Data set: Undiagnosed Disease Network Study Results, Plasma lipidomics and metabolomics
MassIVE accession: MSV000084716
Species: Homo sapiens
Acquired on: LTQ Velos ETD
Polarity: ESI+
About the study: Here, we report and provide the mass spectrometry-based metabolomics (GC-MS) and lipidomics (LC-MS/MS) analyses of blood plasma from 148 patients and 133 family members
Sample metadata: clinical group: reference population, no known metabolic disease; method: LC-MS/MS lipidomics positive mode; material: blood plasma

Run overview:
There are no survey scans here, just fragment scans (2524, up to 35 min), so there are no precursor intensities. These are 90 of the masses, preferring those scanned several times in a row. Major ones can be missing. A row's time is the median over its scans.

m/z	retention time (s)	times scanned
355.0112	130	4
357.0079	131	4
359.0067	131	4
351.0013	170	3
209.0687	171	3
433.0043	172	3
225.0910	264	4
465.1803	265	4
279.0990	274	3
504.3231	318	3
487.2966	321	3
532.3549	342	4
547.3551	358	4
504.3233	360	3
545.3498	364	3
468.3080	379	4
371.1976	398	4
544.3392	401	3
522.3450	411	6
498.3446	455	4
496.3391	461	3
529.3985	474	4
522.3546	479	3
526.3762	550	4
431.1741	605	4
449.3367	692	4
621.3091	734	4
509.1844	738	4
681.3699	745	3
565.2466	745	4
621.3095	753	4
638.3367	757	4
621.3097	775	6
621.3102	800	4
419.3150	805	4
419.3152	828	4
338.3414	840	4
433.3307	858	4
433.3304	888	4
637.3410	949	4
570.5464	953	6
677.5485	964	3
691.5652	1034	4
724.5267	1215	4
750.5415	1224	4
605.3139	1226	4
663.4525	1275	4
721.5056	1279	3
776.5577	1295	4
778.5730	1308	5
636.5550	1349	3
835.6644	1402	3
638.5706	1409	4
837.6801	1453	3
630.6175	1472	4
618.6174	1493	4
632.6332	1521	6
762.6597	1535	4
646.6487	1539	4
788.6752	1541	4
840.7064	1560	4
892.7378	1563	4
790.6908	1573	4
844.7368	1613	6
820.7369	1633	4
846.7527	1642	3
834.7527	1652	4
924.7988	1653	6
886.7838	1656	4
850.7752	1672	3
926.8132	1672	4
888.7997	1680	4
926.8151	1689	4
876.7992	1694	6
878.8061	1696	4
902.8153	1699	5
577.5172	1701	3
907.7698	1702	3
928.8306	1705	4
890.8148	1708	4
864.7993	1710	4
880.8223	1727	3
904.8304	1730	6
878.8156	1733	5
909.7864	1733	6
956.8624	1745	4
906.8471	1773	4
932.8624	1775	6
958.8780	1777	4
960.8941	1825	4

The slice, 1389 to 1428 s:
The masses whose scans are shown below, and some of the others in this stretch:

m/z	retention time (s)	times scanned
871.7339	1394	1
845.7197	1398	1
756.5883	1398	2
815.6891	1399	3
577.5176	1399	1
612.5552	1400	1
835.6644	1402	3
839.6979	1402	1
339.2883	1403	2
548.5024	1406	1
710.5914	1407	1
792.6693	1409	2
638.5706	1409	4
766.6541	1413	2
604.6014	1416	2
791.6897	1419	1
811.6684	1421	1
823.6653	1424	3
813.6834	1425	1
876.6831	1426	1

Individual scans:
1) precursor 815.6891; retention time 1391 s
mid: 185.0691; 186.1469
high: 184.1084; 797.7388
A weak lead: SM 42:2;O2, C47H93N2O6P, [M+H]+. What was isolated is the M+2 isotope of that ion.

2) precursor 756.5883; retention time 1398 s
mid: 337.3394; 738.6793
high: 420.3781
The ion is C43H83NO7P+. This scan alone may not settle the call.

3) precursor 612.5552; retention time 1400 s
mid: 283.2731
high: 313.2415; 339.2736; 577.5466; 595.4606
Ion formula probably C37H74NO5+.

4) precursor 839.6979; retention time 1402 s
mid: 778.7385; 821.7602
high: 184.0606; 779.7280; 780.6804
Ion formula probably C49H96N2O6P+. This scan alone may not settle the call.

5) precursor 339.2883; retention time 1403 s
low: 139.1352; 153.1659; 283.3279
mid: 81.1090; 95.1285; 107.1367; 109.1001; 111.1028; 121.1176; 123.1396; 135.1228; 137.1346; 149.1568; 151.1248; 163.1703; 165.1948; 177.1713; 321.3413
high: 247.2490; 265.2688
The ion is C21H39O3+. This scan alone may not settle the call.

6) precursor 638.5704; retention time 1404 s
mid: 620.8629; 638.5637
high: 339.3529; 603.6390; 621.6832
The ion is C39H76NO5+. This scan alone may not settle the call. Much of the strong signal is not assigned to this ion.

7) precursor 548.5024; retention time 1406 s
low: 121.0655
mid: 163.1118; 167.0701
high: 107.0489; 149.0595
[M+NH4]+ of C35H62O3; probably Irganox 1076, CCCCCCCCCCCCCCCCCCOC(=O)CCc1cc(C(C)(C)C)c(O)c(C(C)(C)C)c1 or a near isomer. Class: Fatty Acyls.
Fragment ions: 167.0701 = C9H11O3+ | 163.1118 = C11H15O+ | 149.0595 = C9H9O2+ | 121.0655 = C8H9O+ | 107.0489 = C7H7O+

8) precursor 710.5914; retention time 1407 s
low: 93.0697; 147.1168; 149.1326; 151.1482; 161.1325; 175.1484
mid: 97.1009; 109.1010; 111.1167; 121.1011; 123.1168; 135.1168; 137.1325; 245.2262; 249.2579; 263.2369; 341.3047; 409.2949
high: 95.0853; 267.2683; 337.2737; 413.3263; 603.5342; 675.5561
Likely formula C42H76O7 ([M+NH4]+, ion C42H80NO7+). Class: Glycerolipids.
Fragment ions: 675.5561 = C42H75O6+ (loss of H2O + NH3) | 603.5342 = C39H71O4+ | 413.3263 = C24H45O5+ | 409.2949 = C24H41O5+ | 341.3047 = C21H41O3+ | 337.2737 = C21H37O3+ | 267.2683 = C18H35O+ | 263.2369 = C18H31O+ | 249.2579 = C18H33+ | 245.2262 = C18H29+ | 175.1484 = C13H19+ | 161.1325 = C12H17+ | 151.1482 = C11H19+ | 149.1326 = C11H17+ | 147.1168 = C11H15+ | 137.1325 = C10H17+ | 135.1168 = C10H15+ | 123.1168 = C9H15+ | 121.1011 = C9H13+ | 111.1167 = C8H15+ | 109.1010 = C8H13+ | 97.1009 = C7H13+ | 95.0853 = C7H11+ | 93.0697 = C7H9+

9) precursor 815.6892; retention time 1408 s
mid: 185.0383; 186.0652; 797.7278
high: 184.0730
A weak lead: SM 42:2;O2, C47H93N2O6P, [M+H]+. What was isolated is the M+2 isotope of that ion.

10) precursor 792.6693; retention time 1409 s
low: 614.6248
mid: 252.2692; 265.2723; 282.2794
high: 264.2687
Likely the lipid HexCer 42:2;O2 (C48H91NO8, [M+H-H2O]+).
Fragment ions: 614.6248 = C42H80NO+ | 282.2794 = C18H36NO+ | 264.2687 = C18H34N+ | 252.2692 = C17H34N+

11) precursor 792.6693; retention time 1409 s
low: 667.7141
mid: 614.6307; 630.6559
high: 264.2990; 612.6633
The ion is C48H90NO7+. This scan alone may not settle the call.

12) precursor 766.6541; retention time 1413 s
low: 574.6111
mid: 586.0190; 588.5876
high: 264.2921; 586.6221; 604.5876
The ion is C46H88NO7+. This scan alone may not settle the call.

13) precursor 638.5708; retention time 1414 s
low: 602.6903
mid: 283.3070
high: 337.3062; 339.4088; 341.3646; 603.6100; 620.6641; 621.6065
Ion formula probably C39H76NO5+. This scan alone may not settle the call. Much of the strong signal is not assigned to this ion.

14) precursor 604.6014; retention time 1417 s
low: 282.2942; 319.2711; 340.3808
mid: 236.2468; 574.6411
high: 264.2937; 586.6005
The ion is C40H78NO2+. This scan alone may not settle the call. Much of the strong signal is not assigned to this ion.

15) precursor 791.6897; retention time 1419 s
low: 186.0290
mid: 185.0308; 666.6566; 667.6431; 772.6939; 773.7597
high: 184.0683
Ion formula probably C45H94N2O6P+. What was isolated is the M+2 isotope of that ion.

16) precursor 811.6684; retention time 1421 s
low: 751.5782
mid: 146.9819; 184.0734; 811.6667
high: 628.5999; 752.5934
Likely the lipid SM 40:0;O2 (C45H93N2O6P, [M+Na]+).
Fragment ions: 811.6667 = precursor | 752.5934 = C42H84NNaO6P+ (loss of C3H9N) | 146.9819 = C2H5NaO4P+

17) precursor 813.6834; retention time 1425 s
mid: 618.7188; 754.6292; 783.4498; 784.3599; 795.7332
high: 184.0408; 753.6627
Ion formula probably C47H94N2O6P+. This scan alone may not settle the call.

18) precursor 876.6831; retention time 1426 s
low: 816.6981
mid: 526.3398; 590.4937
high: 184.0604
Likely formula C52H94NO7P ([M+H]+, ion C52H95NO7P+). This scan alone may not settle the call.
Fragment ions: 526.3398 = C29H51O6P+• | 184.0604 = C8H10NO4+

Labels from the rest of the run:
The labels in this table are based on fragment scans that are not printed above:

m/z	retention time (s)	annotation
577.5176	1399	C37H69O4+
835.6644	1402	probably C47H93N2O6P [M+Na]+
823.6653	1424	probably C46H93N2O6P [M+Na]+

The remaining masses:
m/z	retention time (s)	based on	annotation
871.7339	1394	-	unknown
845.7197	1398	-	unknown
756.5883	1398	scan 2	probably C43H83NO7P+
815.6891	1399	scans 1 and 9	perhaps an isotope peak of C47H94N2O6P+
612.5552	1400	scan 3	tentatively C37H74NO5+
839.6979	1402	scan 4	tentatively C49H96N2O6P+
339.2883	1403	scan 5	probably C21H39O3+
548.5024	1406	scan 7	likely Irganox 1076 or an isomer, C35H62O3 [M+NH4]+, usually a lab contaminant
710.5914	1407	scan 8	probably C42H76O7 [M+NH4]+
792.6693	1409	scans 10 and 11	likely HexCer 42:2;O2, C48H91NO8 [M+H-H2O]+
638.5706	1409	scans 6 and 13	probably C39H76NO5+ (the spectrum may be mixed)
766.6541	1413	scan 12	probably C46H88NO7+
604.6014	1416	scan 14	probably C40H78NO2+ (the spectrum may be mixed)
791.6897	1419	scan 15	perhaps an isotope peak of C45H94N2O6P+
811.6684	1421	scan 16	likely SM 40:0;O2, C45H93N2O6P [M+Na]+
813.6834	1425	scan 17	tentatively C47H94N2O6P+
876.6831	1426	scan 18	probably C52H94NO7P [M+H]+